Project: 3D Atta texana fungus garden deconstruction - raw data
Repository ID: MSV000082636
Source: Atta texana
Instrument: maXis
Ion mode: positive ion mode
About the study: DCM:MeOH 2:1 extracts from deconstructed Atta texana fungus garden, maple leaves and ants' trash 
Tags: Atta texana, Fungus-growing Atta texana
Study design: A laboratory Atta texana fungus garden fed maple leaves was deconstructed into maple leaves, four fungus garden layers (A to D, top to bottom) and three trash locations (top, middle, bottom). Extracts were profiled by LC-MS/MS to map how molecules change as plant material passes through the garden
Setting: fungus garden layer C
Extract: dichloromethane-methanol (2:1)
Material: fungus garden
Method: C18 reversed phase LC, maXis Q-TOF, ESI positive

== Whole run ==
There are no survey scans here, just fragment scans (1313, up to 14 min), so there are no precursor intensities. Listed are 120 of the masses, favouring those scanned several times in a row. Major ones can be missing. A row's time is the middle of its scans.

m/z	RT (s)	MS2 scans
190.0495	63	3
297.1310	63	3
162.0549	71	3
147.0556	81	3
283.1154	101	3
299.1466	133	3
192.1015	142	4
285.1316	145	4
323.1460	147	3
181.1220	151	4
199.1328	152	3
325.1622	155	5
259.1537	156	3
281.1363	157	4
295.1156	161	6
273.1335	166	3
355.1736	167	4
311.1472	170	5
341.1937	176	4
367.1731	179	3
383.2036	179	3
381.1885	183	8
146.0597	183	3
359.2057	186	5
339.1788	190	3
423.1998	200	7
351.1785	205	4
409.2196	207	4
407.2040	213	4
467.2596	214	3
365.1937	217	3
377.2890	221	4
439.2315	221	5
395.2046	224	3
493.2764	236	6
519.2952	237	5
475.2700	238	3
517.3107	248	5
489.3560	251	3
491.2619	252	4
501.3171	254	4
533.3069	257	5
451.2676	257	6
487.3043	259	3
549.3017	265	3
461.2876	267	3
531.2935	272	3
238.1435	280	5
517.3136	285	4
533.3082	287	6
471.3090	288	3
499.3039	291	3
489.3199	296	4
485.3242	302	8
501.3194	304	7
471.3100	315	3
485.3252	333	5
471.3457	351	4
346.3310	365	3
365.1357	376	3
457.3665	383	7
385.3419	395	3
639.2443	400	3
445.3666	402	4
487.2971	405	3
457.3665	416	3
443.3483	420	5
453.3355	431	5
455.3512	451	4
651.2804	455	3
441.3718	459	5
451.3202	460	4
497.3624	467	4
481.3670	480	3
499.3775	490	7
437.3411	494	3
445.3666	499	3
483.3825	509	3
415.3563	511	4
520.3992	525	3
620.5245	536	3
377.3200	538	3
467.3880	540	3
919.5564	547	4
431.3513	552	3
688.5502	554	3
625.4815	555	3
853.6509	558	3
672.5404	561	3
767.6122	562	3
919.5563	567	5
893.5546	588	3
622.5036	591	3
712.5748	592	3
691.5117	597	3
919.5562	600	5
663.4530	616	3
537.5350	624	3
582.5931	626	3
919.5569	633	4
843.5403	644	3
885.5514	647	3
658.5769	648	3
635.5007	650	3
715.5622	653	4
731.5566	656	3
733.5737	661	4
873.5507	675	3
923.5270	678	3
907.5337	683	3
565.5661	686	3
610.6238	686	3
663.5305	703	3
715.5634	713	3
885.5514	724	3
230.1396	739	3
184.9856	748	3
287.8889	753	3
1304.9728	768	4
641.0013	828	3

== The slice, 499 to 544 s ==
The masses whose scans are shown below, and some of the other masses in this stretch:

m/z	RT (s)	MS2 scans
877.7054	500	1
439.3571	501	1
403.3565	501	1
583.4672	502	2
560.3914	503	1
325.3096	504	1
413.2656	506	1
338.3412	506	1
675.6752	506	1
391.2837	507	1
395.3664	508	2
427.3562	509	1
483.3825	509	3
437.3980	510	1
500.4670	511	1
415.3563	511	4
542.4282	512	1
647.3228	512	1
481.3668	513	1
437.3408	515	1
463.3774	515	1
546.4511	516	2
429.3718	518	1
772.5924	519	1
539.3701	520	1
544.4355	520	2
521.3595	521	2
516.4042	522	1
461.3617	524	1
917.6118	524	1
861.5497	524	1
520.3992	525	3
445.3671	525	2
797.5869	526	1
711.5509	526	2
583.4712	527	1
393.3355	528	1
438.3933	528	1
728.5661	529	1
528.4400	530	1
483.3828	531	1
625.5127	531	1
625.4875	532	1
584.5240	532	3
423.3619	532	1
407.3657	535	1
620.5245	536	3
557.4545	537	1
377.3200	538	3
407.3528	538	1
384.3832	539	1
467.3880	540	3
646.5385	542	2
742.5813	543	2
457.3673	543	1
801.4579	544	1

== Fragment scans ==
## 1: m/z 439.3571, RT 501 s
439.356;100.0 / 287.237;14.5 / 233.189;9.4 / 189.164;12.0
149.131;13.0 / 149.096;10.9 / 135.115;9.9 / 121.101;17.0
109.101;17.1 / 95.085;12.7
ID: Ion formula C30H47O2+; adduct and structure open. (p = 1.00). Class: Prenol lipids.
Peak assignments:
- 439.356 = C30H47O2+ precursor
- 287.237 = C20H31O+
- 233.189 = C16H25O+
- 189.164 = C14H21+
- 149.096 = C10H13O+
- 109.101 = C8H13+
- 95.085 = C7H11+

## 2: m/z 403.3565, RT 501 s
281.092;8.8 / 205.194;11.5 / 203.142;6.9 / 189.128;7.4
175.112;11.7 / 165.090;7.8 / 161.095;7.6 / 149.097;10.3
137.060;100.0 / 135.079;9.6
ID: Ion C27H47O2+, likely [M+H]+ of C27H46O2; structure open. (p = 0.83). Class: Prenol lipids.
Peak assignments:
- 203.142 = C14H19O+
- 175.112 = C12H15O+
- 165.090 = C10H13O2+
- 137.060 = C8H9O2+
- 135.079 = C9H11O+

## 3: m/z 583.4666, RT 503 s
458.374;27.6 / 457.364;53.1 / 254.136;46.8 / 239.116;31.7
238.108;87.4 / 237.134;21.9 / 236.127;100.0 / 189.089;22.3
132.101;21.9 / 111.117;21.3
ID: Small ions: 111.117 C8H15+.

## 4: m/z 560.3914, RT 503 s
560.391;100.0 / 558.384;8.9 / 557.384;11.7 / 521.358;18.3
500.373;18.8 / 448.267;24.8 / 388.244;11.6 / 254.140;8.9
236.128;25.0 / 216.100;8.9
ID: Neutral losses: C2H4O2 to 500.373.

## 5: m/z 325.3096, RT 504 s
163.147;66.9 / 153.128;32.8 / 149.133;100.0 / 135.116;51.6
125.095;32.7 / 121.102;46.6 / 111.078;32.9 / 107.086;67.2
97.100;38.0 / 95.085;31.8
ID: Ion C21H41O2+, likely [M+H]+ of C21H40O2; structure open. (p = 0.71).
Peak assignments:
- 153.128 = C10H17O+
- 149.133 = C11H17+
- 135.116 = C10H15+
- 125.095 = C8H13O+
- 107.086 = C8H11+
- 95.085 = C7H11+

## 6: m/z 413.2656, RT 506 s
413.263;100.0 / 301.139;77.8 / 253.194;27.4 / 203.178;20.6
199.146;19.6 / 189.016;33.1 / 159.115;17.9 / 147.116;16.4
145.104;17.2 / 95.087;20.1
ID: Ranked ion formulas (unconfirmed): C24H38NaO4+ 0.10.

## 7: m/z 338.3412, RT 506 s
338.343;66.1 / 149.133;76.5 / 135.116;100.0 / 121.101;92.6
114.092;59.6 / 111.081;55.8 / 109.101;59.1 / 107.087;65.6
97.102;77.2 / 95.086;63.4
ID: Tentatively the lipid FA 22:1 amide (C22H43NO, [M+H]+). (p = 0.51).
Peak assignments:
- 338.343 = C22H44NO+ precursor
- 149.133 = C11H17+
- 135.116 = C10H15+
- 114.092 = C6H12NO+
- 111.081 = C7H11O+
- 109.101 = C8H13+
- 95.086 = C7H11+

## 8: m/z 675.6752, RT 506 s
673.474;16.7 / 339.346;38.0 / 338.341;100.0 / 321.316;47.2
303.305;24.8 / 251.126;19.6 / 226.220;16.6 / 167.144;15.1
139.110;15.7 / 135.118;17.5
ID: Comes out with scan 7, and together they fit one molecule, C22H43NO, as [M+H]+ there and [2M+H]+ here. Tentatively the lipid FA 22:1 amide (C22H43NO, [2M+H]+). Another ion of the same compound would help confirm this. (p = 0.52).
Peak assignments:
- 338.341 = C22H44NO+
- 321.316 = C22H41O+
- 303.305 = C22H39+

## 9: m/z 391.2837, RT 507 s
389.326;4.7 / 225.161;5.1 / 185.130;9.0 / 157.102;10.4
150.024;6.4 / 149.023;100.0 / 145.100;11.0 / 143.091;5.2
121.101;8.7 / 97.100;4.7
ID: Ion C24H39O4+, likely [M+H]+ of C24H38O4; structure open. (p = 0.93). Class: Benzene and substituted derivatives.
Candidates for C24H38O4 [M+H]+, with the chance of each:
- Dioctyl Phthalate, CCCCCCCCOC(=O)c1ccccc1C(=O)OCCCCCCCC (0.06)
- Di-n-2-propylpentylphthalate, CCCC(CCC)COC(=O)c1ccccc1C(=O)OCC(CCC)CCC (0.04)
- 2-O-octan-3-yl 1-O-octyl benzene-1,2-dicarboxylate, CCCCCCCCOC(=O)c1ccccc1C(=O)OC(CC)CCCCC (0.03)
- 1-O-heptyl 2-O-nonyl benzene-1,2-dicarboxylate, CCCCCCCCCOC(=O)c1ccccc1C(=O)OCCCCCCC (0.03)
- something else (0.84)
Peak assignments:
- 157.102 = C12H13+
- 149.023 = C8H5O3+
- 97.100 = C7H13+

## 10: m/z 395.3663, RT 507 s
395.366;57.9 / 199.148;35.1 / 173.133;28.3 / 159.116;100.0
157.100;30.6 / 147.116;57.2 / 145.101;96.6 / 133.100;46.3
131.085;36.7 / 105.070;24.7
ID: Tentative composition C29H47+. (p = 0.88). Class: Steroids and steroid derivatives.
Candidates, with the chance of each:
- Ikshusterol, CCC(CCC(C)C1CCC2C3C(O)C=C4CC(O)CCC4(C)C3CCC12C)C(C)C as [M+H-2H2O]+ (0.19)
- Stigmast-4-ene-3,6-diol, CCC(CCC(C)C1CCC2C3CC(O)C4=CC(O)CCC4(C)C3CCC12C)C(C)C as [M+H-2H2O]+ (0.04)
- CCC(CCC(C)C1CCC2C3C=CC4=CC=CCC4(C)C3CCC12C)C(C)C as [M+H]+ (0.04)
- something else (0.73)
Peak assignments:
- 395.366 = C29H47+ precursor
- 199.148 = C15H19+
- 159.116 = C12H15+
- 157.100 = C12H13+
- 131.085 = C10H11+
- 105.070 = C8H9+

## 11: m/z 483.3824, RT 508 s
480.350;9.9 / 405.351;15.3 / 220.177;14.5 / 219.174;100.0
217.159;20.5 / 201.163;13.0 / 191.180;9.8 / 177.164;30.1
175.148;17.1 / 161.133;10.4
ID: Ion C32H51O3+, likely [M+H]+ of C32H50O3; structure open. (p = 0.94).
Peak assignments:
- 405.351 = C30H45+ (loss of C2H6O3)
- 219.174 = C15H23O+
- 217.159 = C15H21O+
- 201.163 = C15H21+
- 191.180 = C14H23+
- 177.164 = C13H21+
- 175.148 = C13H19+
- 161.133 = C12H17+

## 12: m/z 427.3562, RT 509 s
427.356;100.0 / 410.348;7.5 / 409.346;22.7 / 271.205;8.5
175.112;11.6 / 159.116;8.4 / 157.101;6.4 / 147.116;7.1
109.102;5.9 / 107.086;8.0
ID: Ion C29H47O2+, likely [M+H]+ of C29H46O2; structure open. (p = 0.79). Class: Steroids and steroid derivatives.
Peak assignments:
- 427.356 = C29H47O2+ precursor
- 409.346 = C29H45O+ (loss of H2O)
- 271.205 = C19H27O+
- 175.112 = C12H15O+
- 159.116 = C12H15+
- 157.101 = C12H13+
- 109.102 = C8H13+
- 107.086 = C8H11+

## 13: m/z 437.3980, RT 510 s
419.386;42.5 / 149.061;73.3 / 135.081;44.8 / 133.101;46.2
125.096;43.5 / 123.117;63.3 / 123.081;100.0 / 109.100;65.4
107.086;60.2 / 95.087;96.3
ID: Ion formula C28H53O3+; adduct and structure open. (p = 0.95).
Peak assignments:
- 135.081 = C9H11O+
- 125.096 = C8H13O+
- 123.117 = C9H15+
- 123.081 = C8H11O+
- 109.100 = C8H13+
- 107.086 = C8H11+

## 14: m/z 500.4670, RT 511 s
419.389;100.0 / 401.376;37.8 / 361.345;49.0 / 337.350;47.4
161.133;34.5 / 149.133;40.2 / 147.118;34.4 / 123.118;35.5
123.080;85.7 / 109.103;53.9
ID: Tentative composition C30H62NO4+.

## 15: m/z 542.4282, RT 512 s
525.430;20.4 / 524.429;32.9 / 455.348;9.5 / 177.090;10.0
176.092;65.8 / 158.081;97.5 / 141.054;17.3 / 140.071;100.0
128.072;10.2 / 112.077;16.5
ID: Small ions: 158.081 C7H12NO3+, 140.071 C7H10NO2+.

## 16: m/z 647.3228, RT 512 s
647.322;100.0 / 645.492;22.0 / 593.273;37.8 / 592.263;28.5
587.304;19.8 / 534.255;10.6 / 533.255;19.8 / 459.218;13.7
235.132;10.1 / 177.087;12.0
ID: Neutral losses: C2H4O2 to 587.304.

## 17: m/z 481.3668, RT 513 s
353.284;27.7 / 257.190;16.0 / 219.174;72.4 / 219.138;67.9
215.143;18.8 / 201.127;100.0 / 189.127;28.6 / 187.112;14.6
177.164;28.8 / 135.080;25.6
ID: Ion C32H49O3+, likely [M+H]+ of C32H48O3; structure open. (p = 0.78).
Peak assignments:
- 353.284 = C25H37O+
- 257.190 = C18H25O+
- 219.174 = C15H23O+
- 219.138 = C14H19O2+
- 215.143 = C15H19O+
- 201.127 = C14H17O+
- 189.127 = C13H17O+
- 187.112 = C13H15O+
- 177.164 = C13H21+
- 135.080 = C9H11O+

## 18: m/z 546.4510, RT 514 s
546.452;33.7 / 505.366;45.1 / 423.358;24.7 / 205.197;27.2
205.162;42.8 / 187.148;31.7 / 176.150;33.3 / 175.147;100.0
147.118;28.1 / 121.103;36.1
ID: Tentative composition C34H60NO4+. Much of the strong signal is not assigned to this ion.

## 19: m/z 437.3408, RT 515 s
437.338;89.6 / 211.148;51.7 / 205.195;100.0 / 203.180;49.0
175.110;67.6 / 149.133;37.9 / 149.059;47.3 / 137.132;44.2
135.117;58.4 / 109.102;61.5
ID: Ion formula C30H45O2+; adduct and structure open. (p = 0.99).
Peak assignments:
- 437.338 = C30H45O2+ precursor
- 211.148 = C16H19+
- 205.195 = C15H25+
- 203.180 = C15H23+
- 149.133 = C11H17+
- 149.059 = C9H9O2+
- 137.132 = C10H17+
- 135.117 = C10H15+
- 109.102 = C8H13+

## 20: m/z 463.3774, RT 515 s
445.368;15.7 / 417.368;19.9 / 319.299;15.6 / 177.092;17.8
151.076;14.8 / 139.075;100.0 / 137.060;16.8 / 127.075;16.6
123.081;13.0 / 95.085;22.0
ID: Ion formula C29H51O4+; adduct and structure open. (p = 0.91).
Candidates for C29H50O4 [M+H]+, with the chance of each:
- (3beta,22R,23R,24S)-3,22,23-Trihydroxystigmastan-6-one, CCC(C(C)C)C(O)C(O)C(C)C1CCC2C3CC(=O)C4CC(O)CCC4(C)C3CCC12C (0.19)
- 5alpha,6beta-dihydroxycholestan-3beta-yl acetate, CC(=O)OC1CCC2(C)C3CCC4(C)C(C(C)CCCC(C)C)CCC4C3CC(O)C2(O)C1 (0.09)
- CC(=O)OC1CC2C3CCC(C(C)CCCC(C)C)C3(C)CCC2C2(C)CCC(O)CC12O (0.04)
- something else (0.68)
Peak assignments:
- 445.368 = C29H49O3+ (loss of H2O)
- 319.299 = C22H39O+
- 177.092 = C11H13O2+
- 151.076 = C9H11O2+
- 139.075 = C8H11O2+
- 137.060 = C8H9O2+
- 127.075 = C7H11O2+
- 95.085 = C7H11+

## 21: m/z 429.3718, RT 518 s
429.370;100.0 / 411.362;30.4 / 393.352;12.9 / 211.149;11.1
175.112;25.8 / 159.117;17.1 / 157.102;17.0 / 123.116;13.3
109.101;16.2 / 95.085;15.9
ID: Ion C29H49O2+, likely [M+H]+ of C29H48O2; structure open. (p = 0.86). Class: Steroids and steroid derivatives.
Candidates for C29H48O2 [M+H]+, with the chance of each:
- CCC(CCC(C)C1CCC2C3C(=O)C=C4CC(O)CCC4(C)C3CCC12C)C(C)C (0.24)
- 6alpha-hydroxystigmast-4-en-3-one, CCC(CCC(C)C1CCC2C3CC(O)C4=CC(=O)CCC4(C)C3CCC12C)C(C)C (0.10)
- CCC(CCC(C)C1CCC2C3C(C=O)=C4CC(O)CCC4(C)C3CCC12C)C(C)C (0.05)
- something else (0.61)
Peak assignments:
- 429.370 = C29H49O2+ precursor
- 411.362 = C29H47O+ (loss of H2O)
- 393.352 = C29H45+ (loss of 2 H2O)
- 175.112 = C12H15O+
- 159.117 = C12H15+
- 109.101 = C8H13+
- 95.085 = C7H11+

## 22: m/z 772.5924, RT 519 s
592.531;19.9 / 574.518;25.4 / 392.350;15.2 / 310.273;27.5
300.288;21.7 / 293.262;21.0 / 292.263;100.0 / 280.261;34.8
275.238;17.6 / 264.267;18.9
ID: Likely the lipid HexCer 37:2;O4 (C43H81NO10, [M+H]+). (p = 0.82).
Peak assignments:
- 592.531 = C37H70NO4+
- 574.518 = C37H68NO3+
- 392.350 = C25H46NO2+
- 310.273 = C19H36NO2+
- 300.288 = C18H38NO2+
- 292.263 = C19H34NO+
- 275.238 = C19H31O+

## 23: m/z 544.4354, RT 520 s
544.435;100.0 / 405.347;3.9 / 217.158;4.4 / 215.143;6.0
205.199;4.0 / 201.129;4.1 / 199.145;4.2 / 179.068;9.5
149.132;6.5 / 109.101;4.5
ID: Tentative composition C34H58NO4+.

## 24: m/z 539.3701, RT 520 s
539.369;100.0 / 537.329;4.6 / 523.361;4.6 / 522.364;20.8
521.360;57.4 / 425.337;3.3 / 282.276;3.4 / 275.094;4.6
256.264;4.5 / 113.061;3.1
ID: Tentative composition C32H52NaO5+. Another ion of the same compound would help confirm this. (p = 0.60).
Peak assignments:
- 539.369 = C32H52NaO5+ precursor
- 521.360 = C32H50NaO4+ (loss of H2O)
- 425.337 = C27H46NaO2+

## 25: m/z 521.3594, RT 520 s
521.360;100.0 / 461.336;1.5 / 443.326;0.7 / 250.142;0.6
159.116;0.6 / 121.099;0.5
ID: Tentative composition C32H50NaO4+. (p = 0.89).
Peak assignments:
- 521.360 = C32H50NaO4+ precursor
- 461.336 = C30H46NaO2+ (loss of C2H4O2)
- 443.326 = C30H44NaO+ (loss of C2H6O3)
- 159.116 = C12H15+

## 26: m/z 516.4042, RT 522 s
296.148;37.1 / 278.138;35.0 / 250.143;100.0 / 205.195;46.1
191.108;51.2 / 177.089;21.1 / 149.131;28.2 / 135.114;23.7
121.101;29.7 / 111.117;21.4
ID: Tentative composition C32H54NO4+.

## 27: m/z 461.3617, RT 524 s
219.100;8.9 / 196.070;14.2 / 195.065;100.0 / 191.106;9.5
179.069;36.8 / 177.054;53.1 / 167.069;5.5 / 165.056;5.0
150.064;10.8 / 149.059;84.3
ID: Ion formula C29H49O4+; adduct and structure open. (p = 0.98). Class: Prenol lipids.
Peak assignments:
- 219.100 = C13H15O3+
- 195.065 = C10H11O4+
- 191.106 = C12H15O2+
- 179.069 = C10H11O3+
- 177.054 = C10H9O3+
- 167.069 = C9H11O3+
- 149.059 = C9H9O2+

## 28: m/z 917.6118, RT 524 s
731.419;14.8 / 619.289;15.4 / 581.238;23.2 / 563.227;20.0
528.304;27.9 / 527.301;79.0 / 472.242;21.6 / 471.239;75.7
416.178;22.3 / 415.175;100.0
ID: [M+H]+ of C56H84O10; best candidate, uncertain: CC(C)(C)c1cc(CCC(=O)OCC(CO)(COC(=O)CCc2cc(C(C)(C)C)c(O)c(C(C)(C)C)c2)COC(=O)CCc2cc(C(C)(C)C)c(O)c(C(C)(C)C)c2)cc(C(C)(C)C)c1O. A better scan would help confirm this. (p = 0.60).
Candidates for C56H84O10 [M+H]+, with the chance of each:
- CC(C)(C)c1cc(CCC(=O)OCC(CO)(COC(=O)CCc2cc(C(C)(C)C)c(O)c(C(C)(C)C)c2)COC(=O)CCc2cc(C(C)(C)C)c(O)c(C(C)(C)C)c2)cc(C(C)(C)C)c1O (0.60)
- something else (0.40)
Peak assignments:
- 619.289 = C36H43O9+
- 581.238 = C32H37O10+
- 563.227 = C32H35O9+
- 527.301 = C31H43O7+
- 471.239 = C27H35O7+
- 415.175 = C23H27O7+

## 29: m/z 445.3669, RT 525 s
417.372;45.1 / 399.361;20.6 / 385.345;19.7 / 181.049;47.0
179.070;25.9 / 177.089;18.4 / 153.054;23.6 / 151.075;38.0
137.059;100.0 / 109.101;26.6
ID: Tentative composition C29H49O3+. (p = 0.55).
Peak assignments:
- 417.372 = C28H49O2+ (loss of CO)
- 399.361 = C28H47O+ (loss of CH2O2)
- 385.345 = C27H45O+ (loss of C2H4O2)
- 179.070 = C10H11O3+
- 153.054 = C8H9O3+
- 151.075 = C9H11O2+
- 137.059 = C8H9O2+
- 109.101 = C8H13+

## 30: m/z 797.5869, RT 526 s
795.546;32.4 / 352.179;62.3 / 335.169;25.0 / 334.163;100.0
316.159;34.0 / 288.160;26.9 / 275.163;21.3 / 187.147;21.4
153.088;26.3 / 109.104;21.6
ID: Unassigned.

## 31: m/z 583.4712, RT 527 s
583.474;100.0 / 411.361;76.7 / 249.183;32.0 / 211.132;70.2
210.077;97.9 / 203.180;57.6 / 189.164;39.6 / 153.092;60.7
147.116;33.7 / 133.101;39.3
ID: Tentative composition C38H63O4+.

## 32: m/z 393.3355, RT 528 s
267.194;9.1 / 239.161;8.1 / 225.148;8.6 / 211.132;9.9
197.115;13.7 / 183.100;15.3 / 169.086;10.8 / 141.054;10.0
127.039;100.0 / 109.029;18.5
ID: Small ions: 141.054 C7H9O3+, 127.039 C6H7O3+.

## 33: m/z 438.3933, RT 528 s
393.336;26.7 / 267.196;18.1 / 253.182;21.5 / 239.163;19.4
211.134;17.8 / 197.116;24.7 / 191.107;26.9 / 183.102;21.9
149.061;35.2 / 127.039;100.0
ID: Neutral losses: C2H7N to 393.336. Small ions: 127.039 C6H7O3+.

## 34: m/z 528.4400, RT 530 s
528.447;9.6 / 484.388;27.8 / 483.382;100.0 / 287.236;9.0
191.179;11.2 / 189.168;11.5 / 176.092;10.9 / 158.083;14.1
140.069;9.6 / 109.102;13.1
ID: Tentative composition C34H58NO3+. (p = 0.63).
Peak assignments:
- 483.382 = C32H51O3+ (loss of C2H7N)
- 287.236 = C20H31O+
- 191.179 = C14H23+

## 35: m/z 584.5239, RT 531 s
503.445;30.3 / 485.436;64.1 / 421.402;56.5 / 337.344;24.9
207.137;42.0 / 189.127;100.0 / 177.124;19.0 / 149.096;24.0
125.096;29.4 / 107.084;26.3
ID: Ion C35H70NO5+, likely [M+NH4]+ of C35H66O5; structure open. A better scan would help confirm this. (p = 0.73).
Peak assignments:
- 503.445 = C33H59O3+
- 485.436 = C33H57O2+
- 421.402 = C28H53O2+
- 207.137 = C13H19O2+
- 189.127 = C13H17O+
- 149.096 = C10H13O+
- 125.096 = C8H13O+

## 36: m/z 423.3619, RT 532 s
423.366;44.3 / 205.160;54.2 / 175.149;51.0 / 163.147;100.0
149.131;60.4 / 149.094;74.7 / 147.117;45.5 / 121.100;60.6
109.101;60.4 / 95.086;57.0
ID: Ion formula C30H47O+; adduct and structure open.

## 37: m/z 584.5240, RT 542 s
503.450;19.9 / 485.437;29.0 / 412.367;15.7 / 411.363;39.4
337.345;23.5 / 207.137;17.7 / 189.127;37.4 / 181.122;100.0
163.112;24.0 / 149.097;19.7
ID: Ion C35H70NO5+, likely [M+NH4]+ of C35H66O5; structure open. A better scan would help confirm this. (p = 0.73).
Peak assignments:
- 485.437 = C33H57O2+
- 337.345 = C23H45O+
- 207.137 = C13H19O2+
- 189.127 = C13H17O+
- 181.122 = C11H17O2+
- 163.112 = C11H15O+
- 149.097 = C10H13O+

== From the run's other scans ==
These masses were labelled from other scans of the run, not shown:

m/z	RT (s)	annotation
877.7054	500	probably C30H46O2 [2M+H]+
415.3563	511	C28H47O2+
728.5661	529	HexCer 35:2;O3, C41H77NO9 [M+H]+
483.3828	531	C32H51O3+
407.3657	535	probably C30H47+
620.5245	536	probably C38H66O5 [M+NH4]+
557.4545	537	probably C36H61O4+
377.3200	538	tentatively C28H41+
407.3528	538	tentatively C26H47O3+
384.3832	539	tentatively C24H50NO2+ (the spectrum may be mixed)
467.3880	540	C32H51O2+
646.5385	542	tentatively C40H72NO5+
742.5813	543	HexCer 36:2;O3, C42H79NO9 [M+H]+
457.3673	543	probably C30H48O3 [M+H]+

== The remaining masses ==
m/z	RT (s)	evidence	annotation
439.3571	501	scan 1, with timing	probably [M+H]+ of the molecule that gives 877.7054 (C30H46O2)
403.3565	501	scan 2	probably C27H46O2 [M+H]+
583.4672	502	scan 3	unknown
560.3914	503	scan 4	unknown
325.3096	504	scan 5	probably C21H40O2 [M+H]+
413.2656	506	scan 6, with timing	probably [M+Na]+ of the molecule that gives 391.2837 (C24H38O4)
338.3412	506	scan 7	tentatively FA 22:1 amide, C22H43NO [M+H]+, usually a lab contaminant
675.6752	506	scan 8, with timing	probably [2M+H]+ of the molecule that gives 338.3412 (tentatively FA 22:1 amide), usually a lab contaminant
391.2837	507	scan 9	probably C24H38O4 [M+H]+
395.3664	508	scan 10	tentatively C29H47+
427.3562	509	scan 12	probably C29H46O2 [M+H]+
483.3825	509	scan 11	probably C32H50O3 [M+H]+
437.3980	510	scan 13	C28H53O3+
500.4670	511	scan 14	tentatively C30H62NO4+
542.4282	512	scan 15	unknown
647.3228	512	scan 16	unknown
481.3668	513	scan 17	probably C32H48O3 [M+H]+
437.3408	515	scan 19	C30H45O2+
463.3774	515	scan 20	C29H51O4+
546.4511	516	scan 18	tentatively C34H60NO4+ (the spectrum may be mixed)
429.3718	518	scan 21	probably C29H48O2 [M+H]+
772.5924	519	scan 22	likely HexCer 37:2;O4, C43H81NO10 [M+H]+
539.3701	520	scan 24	tentatively C32H52NaO5+
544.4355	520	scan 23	tentatively C34H58NO4+
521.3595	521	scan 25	tentatively C32H50NaO4+
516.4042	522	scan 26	tentatively C32H54NO4+
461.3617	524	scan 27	C29H49O4+
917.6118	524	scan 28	tentatively CC(C)(C)c1cc(CCC(=O)OCC(CO)(COC(=O)CCc2cc(C(C)(C)C)c(O)c(C(C)(C)C)c2)COC(=O)CCc2cc(C(C)(C)C)c(O)c(C(C)(C)C)c2)cc(C(C)(C)C)c1O, C56H84O10 [M+H]+, usually a lab contaminant
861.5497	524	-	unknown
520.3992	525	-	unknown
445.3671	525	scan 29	tentatively C29H49O3+
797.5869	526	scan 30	unknown
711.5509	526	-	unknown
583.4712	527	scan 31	tentatively C38H63O4+
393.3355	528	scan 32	unknown
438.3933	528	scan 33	unknown
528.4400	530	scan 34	tentatively C34H58NO3+
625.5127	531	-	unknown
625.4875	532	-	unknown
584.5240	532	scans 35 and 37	probably C35H66O5 [M+NH4]+
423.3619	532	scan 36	probably C30H47O+
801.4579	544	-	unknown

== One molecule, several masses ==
- At 500 s, 2 masses probably come from one molecule, C30H46O2: 877.7054 [2M+H]+ and 439.3571 [M+H]+.
- At 506 s, 2 masses probably come from one molecule, tentatively FA 22:1 amide (C22H43NO), usually a lab contaminant: 338.3412 [M+H]+ and 675.6752 [2M+H]+.
- At 507 s, 2 masses probably come from one molecule, C24H38O4: 391.2837 [M+H]+ and 413.2656 [M+Na]+.